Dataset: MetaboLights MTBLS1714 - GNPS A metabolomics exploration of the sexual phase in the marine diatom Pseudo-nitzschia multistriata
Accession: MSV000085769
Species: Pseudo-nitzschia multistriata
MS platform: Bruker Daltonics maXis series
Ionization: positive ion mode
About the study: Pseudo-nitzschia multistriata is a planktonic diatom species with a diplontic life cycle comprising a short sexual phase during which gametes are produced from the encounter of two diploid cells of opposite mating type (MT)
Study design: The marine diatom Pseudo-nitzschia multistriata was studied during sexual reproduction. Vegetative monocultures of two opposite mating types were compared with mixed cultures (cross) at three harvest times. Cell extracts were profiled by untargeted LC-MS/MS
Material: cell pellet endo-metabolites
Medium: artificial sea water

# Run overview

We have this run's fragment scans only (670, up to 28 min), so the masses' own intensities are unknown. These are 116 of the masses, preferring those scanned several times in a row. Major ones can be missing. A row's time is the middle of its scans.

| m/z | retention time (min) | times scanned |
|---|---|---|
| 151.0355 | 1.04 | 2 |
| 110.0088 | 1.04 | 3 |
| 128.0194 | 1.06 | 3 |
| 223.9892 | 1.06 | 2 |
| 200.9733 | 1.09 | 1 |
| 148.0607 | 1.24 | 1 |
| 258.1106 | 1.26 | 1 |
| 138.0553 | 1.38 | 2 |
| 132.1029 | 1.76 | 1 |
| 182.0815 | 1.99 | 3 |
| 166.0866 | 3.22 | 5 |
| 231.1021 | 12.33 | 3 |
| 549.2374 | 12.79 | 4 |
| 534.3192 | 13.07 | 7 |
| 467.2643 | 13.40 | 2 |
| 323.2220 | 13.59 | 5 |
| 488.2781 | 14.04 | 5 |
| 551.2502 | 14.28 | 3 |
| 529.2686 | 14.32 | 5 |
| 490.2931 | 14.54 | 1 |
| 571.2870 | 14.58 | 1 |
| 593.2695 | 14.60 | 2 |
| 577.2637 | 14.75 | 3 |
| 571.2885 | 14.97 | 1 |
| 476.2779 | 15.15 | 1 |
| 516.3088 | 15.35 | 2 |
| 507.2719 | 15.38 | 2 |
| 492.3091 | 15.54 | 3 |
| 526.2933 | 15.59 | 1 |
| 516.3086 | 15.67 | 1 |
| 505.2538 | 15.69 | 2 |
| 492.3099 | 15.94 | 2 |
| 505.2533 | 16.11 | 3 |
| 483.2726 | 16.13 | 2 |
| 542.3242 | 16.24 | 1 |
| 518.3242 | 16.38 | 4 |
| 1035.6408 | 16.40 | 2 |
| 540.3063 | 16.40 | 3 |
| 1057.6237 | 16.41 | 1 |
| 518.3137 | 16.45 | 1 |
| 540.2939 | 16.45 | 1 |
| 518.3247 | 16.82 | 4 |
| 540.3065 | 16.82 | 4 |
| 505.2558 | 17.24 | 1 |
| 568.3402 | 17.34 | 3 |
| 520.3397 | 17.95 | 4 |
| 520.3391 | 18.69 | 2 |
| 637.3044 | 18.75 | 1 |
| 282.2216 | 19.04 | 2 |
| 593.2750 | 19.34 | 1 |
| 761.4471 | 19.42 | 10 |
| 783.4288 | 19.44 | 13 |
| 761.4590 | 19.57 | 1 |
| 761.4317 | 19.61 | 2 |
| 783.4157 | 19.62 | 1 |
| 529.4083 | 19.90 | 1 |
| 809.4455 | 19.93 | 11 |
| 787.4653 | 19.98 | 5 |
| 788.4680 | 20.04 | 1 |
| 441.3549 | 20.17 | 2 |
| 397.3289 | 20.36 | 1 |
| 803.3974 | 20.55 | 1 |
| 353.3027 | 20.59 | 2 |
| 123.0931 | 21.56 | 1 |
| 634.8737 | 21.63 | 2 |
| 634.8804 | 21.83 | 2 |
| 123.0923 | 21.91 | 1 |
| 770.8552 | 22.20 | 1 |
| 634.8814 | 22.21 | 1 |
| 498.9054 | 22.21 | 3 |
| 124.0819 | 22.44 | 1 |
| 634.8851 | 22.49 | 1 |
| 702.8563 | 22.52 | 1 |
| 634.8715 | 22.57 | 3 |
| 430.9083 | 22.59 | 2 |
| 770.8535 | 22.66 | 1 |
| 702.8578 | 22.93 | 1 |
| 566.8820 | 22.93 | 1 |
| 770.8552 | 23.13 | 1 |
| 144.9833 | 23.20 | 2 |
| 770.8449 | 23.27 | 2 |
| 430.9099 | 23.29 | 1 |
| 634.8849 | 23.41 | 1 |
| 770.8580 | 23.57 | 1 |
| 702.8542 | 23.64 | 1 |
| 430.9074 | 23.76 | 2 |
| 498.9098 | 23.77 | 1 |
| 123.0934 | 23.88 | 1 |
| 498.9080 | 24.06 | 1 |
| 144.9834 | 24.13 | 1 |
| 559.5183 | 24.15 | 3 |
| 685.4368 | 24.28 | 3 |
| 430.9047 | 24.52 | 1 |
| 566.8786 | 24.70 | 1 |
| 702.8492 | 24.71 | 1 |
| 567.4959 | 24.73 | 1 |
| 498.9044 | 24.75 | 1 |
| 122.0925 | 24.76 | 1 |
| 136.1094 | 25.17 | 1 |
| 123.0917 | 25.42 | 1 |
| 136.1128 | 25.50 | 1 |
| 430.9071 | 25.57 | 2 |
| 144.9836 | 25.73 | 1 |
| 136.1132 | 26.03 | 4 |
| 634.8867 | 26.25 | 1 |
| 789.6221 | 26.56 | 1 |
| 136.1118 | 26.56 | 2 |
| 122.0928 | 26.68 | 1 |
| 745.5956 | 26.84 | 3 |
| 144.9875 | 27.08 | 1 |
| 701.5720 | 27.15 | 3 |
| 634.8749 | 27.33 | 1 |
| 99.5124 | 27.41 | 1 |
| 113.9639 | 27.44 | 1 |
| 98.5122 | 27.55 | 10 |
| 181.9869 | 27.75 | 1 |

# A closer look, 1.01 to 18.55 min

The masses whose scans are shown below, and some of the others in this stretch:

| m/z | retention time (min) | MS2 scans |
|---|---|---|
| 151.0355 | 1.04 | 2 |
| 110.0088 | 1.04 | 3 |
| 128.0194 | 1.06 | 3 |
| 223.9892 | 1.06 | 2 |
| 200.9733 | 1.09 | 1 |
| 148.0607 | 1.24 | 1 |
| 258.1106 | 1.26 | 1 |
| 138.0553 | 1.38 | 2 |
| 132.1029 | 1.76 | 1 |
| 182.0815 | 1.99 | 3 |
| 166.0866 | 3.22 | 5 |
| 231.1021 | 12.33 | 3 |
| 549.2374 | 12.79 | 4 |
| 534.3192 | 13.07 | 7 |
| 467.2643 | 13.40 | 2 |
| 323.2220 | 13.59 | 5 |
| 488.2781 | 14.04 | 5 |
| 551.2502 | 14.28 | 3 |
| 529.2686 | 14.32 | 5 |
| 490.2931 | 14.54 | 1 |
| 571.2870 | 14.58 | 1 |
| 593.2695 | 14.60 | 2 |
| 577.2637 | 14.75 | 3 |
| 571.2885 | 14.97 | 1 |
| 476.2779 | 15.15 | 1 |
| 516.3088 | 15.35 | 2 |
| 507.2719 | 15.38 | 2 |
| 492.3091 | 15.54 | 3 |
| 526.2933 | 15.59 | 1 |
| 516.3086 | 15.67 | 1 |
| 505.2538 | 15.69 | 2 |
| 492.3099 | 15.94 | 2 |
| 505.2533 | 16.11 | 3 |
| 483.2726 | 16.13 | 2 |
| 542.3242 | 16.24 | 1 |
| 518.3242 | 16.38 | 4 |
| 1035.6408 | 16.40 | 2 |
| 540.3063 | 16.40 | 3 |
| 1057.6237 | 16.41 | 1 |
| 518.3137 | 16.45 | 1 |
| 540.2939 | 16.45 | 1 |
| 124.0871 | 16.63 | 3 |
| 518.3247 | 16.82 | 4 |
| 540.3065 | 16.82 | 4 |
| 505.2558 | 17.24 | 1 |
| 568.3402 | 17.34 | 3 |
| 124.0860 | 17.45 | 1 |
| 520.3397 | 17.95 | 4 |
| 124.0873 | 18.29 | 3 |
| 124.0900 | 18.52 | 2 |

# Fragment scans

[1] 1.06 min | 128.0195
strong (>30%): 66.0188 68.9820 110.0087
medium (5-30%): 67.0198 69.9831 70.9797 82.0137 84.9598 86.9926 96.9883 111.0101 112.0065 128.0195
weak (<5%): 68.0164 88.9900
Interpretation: Probably not a sample metabolite as such: magnesium adduct ion, MgC3H6NO3+.

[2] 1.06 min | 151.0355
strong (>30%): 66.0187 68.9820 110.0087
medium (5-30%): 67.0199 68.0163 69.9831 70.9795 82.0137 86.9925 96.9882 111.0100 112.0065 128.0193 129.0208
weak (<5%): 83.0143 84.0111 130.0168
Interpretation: Probably not a sample metabolite as such: magnesium adduct ion, MgC5H7N2O2+.

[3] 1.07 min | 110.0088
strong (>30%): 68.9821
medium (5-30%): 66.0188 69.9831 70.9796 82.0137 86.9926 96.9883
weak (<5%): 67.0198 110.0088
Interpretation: Probably not a sample metabolite as such: magnesium adduct ion, MgC3H4NO2+.

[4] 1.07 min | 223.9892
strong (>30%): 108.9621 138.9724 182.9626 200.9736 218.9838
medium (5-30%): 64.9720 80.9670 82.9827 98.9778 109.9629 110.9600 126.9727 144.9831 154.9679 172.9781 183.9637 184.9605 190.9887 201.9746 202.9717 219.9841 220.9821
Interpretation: Reads as inorganic or metal-containing ion.

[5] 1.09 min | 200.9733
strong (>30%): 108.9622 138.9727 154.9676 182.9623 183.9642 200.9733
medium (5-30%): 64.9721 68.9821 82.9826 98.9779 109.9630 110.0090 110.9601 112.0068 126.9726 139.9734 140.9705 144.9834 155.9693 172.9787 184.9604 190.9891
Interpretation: Reads as inorganic or metal-containing ion.

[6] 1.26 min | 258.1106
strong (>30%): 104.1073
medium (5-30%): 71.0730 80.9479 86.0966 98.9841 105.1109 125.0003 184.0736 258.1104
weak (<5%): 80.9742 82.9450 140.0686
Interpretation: [M]+, C8H21NO6P, C[N+](C)(C)CCOP(=O)(O)OCC(O)CO, Glycero-3-phosphocholine [level 2].
Peak formulas, by exact mass: 86.0966 C5H12N+; 98.9841 H4O4P+; 104.1073 C5H14NO+; 125.0003 C2H6O4P+; 184.0736 C5H15NO4P+ loss of C3H6O2; 258.1104 C8H21NO6P+ (precursor)

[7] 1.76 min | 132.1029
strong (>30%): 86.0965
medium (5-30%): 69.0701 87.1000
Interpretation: Likely Isoleucine, CCC(C)C(N)C(=O)O or a close isomer (C6H13NO2, [M+H]+).
Peak formulas, by exact mass: 69.0701 C5H9+ loss of CH5NO2; 86.0965 C5H12N+ loss of CH2O2

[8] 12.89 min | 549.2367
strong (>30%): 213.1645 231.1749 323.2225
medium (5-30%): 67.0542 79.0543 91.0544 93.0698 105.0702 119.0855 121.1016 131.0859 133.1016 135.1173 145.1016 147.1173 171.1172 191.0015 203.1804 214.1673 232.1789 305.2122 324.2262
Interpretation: A weak lead: SQMG 16:4, C25H40O11S, [M+H]+.
Peak formulas, by exact mass: 67.0542 C5H7+; 79.0543 C6H7+; 91.0544 C7H7+; 93.0698 C7H9+; 105.0702 C8H9+; 119.0855 C9H11+; 121.1016 C9H13+; 131.0859 C10H11+; 133.1016 C10H13+; 135.1173 C10H15+; 145.1016 C11H13+; 147.1173 C11H15+; 171.1172 C13H15+; 191.0015 C6H7O5S+; 203.1804 C15H23+; 213.1645 C16H21+; 231.1749 C16H23O+; 305.2122 C19H29O3+; 323.2225 C19H31O4+

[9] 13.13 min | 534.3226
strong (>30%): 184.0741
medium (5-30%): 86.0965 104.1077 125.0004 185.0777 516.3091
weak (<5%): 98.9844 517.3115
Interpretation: Probably PC 18:2, C26H48NO8P, as [M+H]+.
Peak formulas, by exact mass: 86.0965 C5H12N+; 98.9844 H4O4P+; 104.1077 C5H14NO+; 125.0004 C2H6O4P+; 184.0741 C5H15NO4P+; 516.3091 C26H47NO7P+ loss of H2O

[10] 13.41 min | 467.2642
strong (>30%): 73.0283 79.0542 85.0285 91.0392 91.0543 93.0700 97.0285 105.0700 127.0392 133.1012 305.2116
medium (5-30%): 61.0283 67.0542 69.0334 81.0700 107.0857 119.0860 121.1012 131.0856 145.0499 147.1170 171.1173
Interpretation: Probably MGMG 16:4, C25H40O9, as [M+H-H2O]+.
Peak formulas, by exact mass: 61.0283 C2H5O2+; 67.0542 C5H7+; 69.0334 C4H5O+; 73.0283 C3H5O2+; 79.0542 C6H7+; 81.0700 C6H9+; 85.0285 C4H5O2+; 91.0392 C3H7O3+; 91.0543 C7H7+; 93.0700 C7H9+; 97.0285 C5H5O2+; 105.0700 C8H9+; 107.0857 C8H11+; 119.0860 C9H11+; 121.1012 C9H13+; 127.0392 C6H7O3+; 131.0856 C10H11+; 133.1012 C10H13+; 145.0499 C6H9O4+; 147.1170 C11H15+; 171.1173 C13H15+; 305.2116 C19H29O3+

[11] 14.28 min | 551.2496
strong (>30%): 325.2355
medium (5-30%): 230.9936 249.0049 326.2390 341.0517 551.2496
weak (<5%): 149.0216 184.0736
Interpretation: Probably SQMG 14:0, C23H44O11S, as [M+Na]+.
Peak formulas, by exact mass: 249.0049 C6H10NaO7S+; 325.2355 C17H34NaO4+; 341.0517 C9H18NaO10S+; 551.2496 C23H44NaO11S+ (precursor)

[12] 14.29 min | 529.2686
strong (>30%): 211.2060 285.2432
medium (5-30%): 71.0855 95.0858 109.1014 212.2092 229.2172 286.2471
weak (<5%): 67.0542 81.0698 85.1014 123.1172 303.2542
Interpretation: Comes out with scan 11, and together they fit one molecule, C23H44O11S, as [M+Na]+ there and [M+H]+ here. Probably SQMG 14:0, C23H44O11S, as [M+H]+.
Peak formulas, by exact mass: 71.0855 C5H11+; 85.1014 C6H13+; 95.0858 C7H11+; 109.1014 C8H13+; 123.1172 C9H15+; 211.2060 C14H27O+; 229.2172 C14H29O2+; 285.2432 C17H33O3+; 303.2542 C17H35O4+

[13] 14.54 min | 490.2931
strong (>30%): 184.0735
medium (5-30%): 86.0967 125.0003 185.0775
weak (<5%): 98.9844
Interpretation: Ion formula C24H45NO7P+; adduct and structure open.
Peak formulas, by exact mass: 86.0967 C5H12N+; 98.9844 H4O4P+; 125.0003 C2H6O4P+; 184.0735 C5H15NO4P+

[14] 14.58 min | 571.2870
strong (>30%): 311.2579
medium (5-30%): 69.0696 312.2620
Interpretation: Tentative composition C25H48O12P+.
Peak formulas, by exact mass: 69.0696 C5H9+; 311.2579 C19H35O3+

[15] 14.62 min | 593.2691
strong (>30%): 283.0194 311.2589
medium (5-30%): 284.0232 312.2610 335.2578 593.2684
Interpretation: Ion C25H47NaO12P+, likely [M+Na]+ of C25H47O12P; structure open.
Peak formulas, by exact mass: 283.0194 C6H13NaO9P+; 311.2589 C19H35O3+; 593.2684 C25H47NaO12P+ (precursor)

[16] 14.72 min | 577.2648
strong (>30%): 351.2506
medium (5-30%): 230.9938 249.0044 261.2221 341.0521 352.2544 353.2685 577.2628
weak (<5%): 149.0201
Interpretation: A weak lead: SQMG 16:1, C25H46O11S, [M+Na]+.
Peak formulas, by exact mass: 261.2221 C18H29O+; 341.0521 C9H18NaO10S+; 351.2506 C19H36NaO4+; 577.2628 C25H46NaO11S+ (precursor)

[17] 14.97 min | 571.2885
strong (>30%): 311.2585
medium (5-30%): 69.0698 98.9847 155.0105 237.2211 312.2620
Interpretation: A weak lead: LPI 16:1, C25H47O12P, [M+H]+.
Peak formulas, by exact mass: 69.0698 C5H9+; 98.9847 H4O4P+; 155.0105 C3H8O5P+; 237.2211 C16H29O+; 311.2585 C19H35O3+

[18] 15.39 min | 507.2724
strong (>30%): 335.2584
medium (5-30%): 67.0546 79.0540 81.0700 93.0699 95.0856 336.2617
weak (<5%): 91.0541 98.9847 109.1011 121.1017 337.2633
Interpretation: A weak lead: LPG 18:3, C24H43O9P, [M+H]+.
Peak formulas, by exact mass: 67.0546 C5H7+; 79.0540 C6H7+; 81.0700 C6H9+; 93.0699 C7H9+; 95.0856 C7H11+; 109.1011 C8H13+; 335.2584 C21H35O3+

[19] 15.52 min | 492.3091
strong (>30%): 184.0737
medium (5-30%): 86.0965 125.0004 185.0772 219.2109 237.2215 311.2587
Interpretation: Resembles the [M+H]+ spectrum of PC 16:0 (m/z 510.3190); the precursor differs by -H2O. That gives C24H47NO7P+. The formula is firmer than the structure.
Peak formulas, by exact mass: 86.0965 C5H12N+; 125.0004 C2H6O4P+; 184.0737 C5H15NO4P+; 311.2587 C19H35O3+

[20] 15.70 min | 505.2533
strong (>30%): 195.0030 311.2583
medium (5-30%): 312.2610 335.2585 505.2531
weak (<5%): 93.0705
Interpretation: A weak lead: LPG 16:1, C22H43O9P, [M+Na]+.
Peak formulas, by exact mass: 195.0030 C3H9NaO6P+; 311.2583 C19H35O3+; 335.2585 C21H35O3+; 505.2531 C22H43NaO9P+ (precursor)

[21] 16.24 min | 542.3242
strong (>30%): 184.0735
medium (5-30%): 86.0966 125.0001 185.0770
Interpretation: Probably LPC 20:5, C28H48NO7P, as [M+H]+.
Peak formulas, by exact mass: 86.0966 C5H12N+; 125.0001 C2H6O4P+; 184.0735 C5H15NO4P+

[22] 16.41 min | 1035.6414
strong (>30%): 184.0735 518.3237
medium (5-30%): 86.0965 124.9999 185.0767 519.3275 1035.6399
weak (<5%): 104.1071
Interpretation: Probably LPC 18:3, C26H48NO7P, as [2M+H]+. This ion alone may not settle the call.
Peak formulas, by exact mass: 86.0965 C5H12N+; 104.1071 C5H14NO+; 124.9999 C2H6O4P+; 184.0735 C5H15NO4P+; 518.3237 C26H49NO7P+; 1035.6399 C52H97N2O14P2+ (precursor)

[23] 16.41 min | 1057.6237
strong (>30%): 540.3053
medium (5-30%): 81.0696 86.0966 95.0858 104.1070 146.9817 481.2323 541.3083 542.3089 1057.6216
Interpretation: Elutes with scan 22, and together they fit one molecule, C26H48NO7P, as [2M+H]+ there and [2M+Na]+ here. The ion is then C52H96N2NaO14P2+.

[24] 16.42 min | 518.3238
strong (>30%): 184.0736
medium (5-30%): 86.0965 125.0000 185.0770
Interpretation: Appears at about the same time as scan 22, and the two masses fit one molecule, C26H48NO7P, as [2M+H]+ there and [M+H]+ here. The ion is then C26H49NO7P+.
Peak formulas, by exact mass: 86.0965 C5H12N+; 125.0000 C2H6O4P+; 184.0736 C5H15NO4P+

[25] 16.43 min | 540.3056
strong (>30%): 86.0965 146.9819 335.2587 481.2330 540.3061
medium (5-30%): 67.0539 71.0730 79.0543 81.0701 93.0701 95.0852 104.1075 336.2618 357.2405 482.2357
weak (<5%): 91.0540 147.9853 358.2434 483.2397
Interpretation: Comes out with scan 22, and together they fit one molecule, C26H48NO7P, as [2M+H]+ there and [M+Na]+ here. A weak lead: LPC 18:3, C26H48NO7P, [M+Na]+.
Peak formulas, by exact mass: 67.0539 C5H7+; 79.0543 C6H7+; 81.0701 C6H9+; 86.0965 C5H12N+; 93.0701 C7H9+; 95.0852 C7H11+; 104.1075 C5H14NO+; 146.9819 C2H5NaO4P+; 335.2587 C21H35O3+; 481.2330 C23H39NaO7P+ loss of C3H9N; 540.3061 C26H48NNaO7P+ (precursor)

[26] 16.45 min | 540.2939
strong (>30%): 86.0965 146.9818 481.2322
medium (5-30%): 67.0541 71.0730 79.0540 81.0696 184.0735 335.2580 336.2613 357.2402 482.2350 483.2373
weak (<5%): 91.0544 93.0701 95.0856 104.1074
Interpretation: Low-mass fragments fit 86.0965 C5H12N+, 81.0696 C6H9+, 79.0540 C6H7+, 67.0541 C5H7+.

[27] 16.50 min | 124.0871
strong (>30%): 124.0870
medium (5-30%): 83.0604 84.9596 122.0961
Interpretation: Tentative composition C6H10N3+.

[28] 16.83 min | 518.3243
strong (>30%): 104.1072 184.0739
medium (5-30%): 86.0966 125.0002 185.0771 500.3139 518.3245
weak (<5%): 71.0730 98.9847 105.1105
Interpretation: Fragments are those of a lysophosphatidylcholine. Mass fits LPC 18:3, C26H48NO7P, as [M+H]+.
Peak formulas, by exact mass: 86.0966 C5H12N+; 98.9847 H4O4P+; 104.1072 C5H14NO+; 125.0002 C2H6O4P+; 184.0739 C5H15NO4P+; 500.3139 C26H47NO6P+ loss of H2O; 518.3245 C26H49NO7P+ (precursor)

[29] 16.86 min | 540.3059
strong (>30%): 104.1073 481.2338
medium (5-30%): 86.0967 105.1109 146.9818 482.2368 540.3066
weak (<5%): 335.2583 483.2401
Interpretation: Appears at about the same time as scan 28, and the two masses fit one molecule, C26H48NO7P, as [M+H]+ there and [M+Na]+ here. The ion is then C26H48NNaO7P+.
Peak formulas, by exact mass: 86.0967 C5H12N+; 104.1073 C5H14NO+; 146.9818 C2H5NaO4P+; 335.2583 C21H35O3+; 481.2338 C23H39NaO7P+ loss of C3H9N; 540.3066 C26H48NNaO7P+ (precursor)

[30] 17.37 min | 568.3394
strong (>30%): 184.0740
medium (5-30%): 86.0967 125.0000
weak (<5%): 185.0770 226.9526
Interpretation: Probably LPC 22:6, C30H50NO7P, as [M+H]+.
Peak formulas, by exact mass: 86.0967 C5H12N+; 125.0000 C2H6O4P+; 184.0740 C5H15NO4P+

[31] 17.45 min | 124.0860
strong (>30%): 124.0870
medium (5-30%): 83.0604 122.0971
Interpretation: Tentative composition C6H10N3+.

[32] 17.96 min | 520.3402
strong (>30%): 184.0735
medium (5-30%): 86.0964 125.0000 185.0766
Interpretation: Probably LPC 18:2, C26H50NO7P, as [M+H]+.
Peak formulas, by exact mass: 86.0964 C5H12N+; 125.0000 C2H6O4P+; 184.0735 C5H15NO4P+

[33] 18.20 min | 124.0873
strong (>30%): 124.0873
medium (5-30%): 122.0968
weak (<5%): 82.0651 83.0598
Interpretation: Tentative composition C6H10N3+.

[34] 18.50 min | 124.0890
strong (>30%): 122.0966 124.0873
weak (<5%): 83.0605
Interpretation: Tentative composition C6H10N3+.

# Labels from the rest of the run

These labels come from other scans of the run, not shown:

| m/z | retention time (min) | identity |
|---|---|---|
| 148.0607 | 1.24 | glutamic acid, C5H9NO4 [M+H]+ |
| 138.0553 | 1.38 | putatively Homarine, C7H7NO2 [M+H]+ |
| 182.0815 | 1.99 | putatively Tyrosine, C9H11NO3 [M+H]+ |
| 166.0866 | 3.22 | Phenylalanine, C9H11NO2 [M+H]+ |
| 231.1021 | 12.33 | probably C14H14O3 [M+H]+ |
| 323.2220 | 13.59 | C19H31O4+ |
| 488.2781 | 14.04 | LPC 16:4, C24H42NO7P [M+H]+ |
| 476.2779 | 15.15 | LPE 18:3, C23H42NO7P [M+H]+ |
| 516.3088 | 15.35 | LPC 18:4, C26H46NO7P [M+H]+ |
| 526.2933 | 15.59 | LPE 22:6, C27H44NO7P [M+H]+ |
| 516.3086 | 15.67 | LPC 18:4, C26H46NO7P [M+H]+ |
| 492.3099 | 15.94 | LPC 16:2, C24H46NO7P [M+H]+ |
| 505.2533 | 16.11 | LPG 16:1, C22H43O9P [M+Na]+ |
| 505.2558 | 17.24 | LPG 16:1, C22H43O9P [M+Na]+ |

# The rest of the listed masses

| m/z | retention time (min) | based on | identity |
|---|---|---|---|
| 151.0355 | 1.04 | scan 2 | probably a magnesium adduct ion |
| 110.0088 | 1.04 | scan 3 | probably a magnesium adduct ion |
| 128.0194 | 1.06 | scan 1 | probably a magnesium adduct ion |
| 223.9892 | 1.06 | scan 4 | probably an inorganic or metal-containing ion |
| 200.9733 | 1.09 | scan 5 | probably an inorganic or metal-containing ion |
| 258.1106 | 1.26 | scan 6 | putatively Glycero-3-phosphocholine, C8H21NO6P [M]+ |
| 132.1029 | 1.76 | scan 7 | likely Isoleucine or an isomer, C6H13NO2 [M+H]+ |
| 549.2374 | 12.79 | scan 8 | tentatively SQMG 16:4, C25H40O11S [M+H]+ |
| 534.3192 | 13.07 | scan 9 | likely PC 18:2, C26H48NO8P [M+H]+ |
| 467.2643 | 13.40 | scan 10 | likely MGMG 16:4, C25H40O9 [M+H-H2O]+ |
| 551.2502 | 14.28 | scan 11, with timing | probably [M+Na]+ of the molecule that gives 529.2686 (likely SQMG 14:0) |
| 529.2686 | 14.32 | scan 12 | likely SQMG 14:0, C23H44O11S [M+H]+ |
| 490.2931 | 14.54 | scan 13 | C24H45NO7P+ |
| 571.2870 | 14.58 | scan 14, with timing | probably [M+H]+ of the molecule that gives 593.2695 (C25H47O12P) |
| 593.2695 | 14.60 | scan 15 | probably C25H47O12P [M+Na]+ |
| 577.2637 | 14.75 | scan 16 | tentatively SQMG 16:1, C25H46O11S [M+Na]+ |
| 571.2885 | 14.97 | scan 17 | tentatively LPI 16:1, C25H47O12P [M+H]+ |
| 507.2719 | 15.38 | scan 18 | tentatively LPG 18:3, C24H43O9P [M+H]+ |
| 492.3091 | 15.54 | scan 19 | C24H47NO7P+ |
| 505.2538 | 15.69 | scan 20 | tentatively LPG 16:1, C22H43O9P [M+Na]+ |
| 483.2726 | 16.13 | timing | probably [M+H]+ of the molecule that gives 505.2533 (LPG 16:1) |
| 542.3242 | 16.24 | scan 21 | likely LPC 20:5, C28H48NO7P [M+H]+ |
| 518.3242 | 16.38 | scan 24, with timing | probably [M+H]+ of the molecule that gives 1035.6408 (likely LPC 18:3) |
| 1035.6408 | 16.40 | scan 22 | likely LPC 18:3, C26H48NO7P [2M+H]+ |
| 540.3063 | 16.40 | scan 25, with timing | probably [M+Na]+ of the molecule that gives 1035.6408 (likely LPC 18:3) |
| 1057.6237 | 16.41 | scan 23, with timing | probably [2M+Na]+ of the molecule that gives 1035.6408 (likely LPC 18:3) |
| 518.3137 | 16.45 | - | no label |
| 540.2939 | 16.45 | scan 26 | no label |
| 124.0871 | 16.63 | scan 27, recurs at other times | tentatively C6H10N3+ (perhaps background, or a peak's tail) |
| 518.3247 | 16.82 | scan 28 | LPC 18:3, C26H48NO7P [M+H]+ |
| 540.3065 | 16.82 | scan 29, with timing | probably [M+Na]+ of the molecule that gives 518.3247 (LPC 18:3) |
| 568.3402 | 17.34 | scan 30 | likely LPC 22:6, C30H50NO7P [M+H]+ |
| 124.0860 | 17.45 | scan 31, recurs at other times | tentatively C6H10N3+ (perhaps background, or a peak's tail) |
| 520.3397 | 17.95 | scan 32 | likely LPC 18:2, C26H50NO7P [M+H]+ |
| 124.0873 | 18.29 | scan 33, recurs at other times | tentatively C6H10N3+ (perhaps background, or a peak's tail) |
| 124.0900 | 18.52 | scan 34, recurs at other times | tentatively C6H10N3+ (perhaps background, or a peak's tail) |

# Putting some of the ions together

- At 14.32 min, 2 masses probably come from one molecule, likely SQMG 14:0 (C23H44O11S): 529.2686 [M+H]+ and 551.2502 [M+Na]+.
- At 14.60 min, 2 masses probably come from one molecule, C25H47O12P: 593.2695 [M+Na]+ and 571.2870 [M+H]+.
- At 16.11 min, 2 masses probably come from one molecule, LPG 16:1 (C22H43O9P): 505.2533 [M+Na]+ and 483.2726 [M+H]+.
- At 16.40 min, 4 masses probably come from one molecule, likely LPC 18:3 (C26H48NO7P): 1035.6408 [2M+H]+, 518.3242 [M+H]+, 540.3063 [M+Na]+ and 1057.6237 [2M+Na]+.
- At 16.82 min, 2 masses probably come from one molecule, LPC 18:3 (C26H48NO7P): 518.3247 [M+H]+ and 540.3065 [M+Na]+.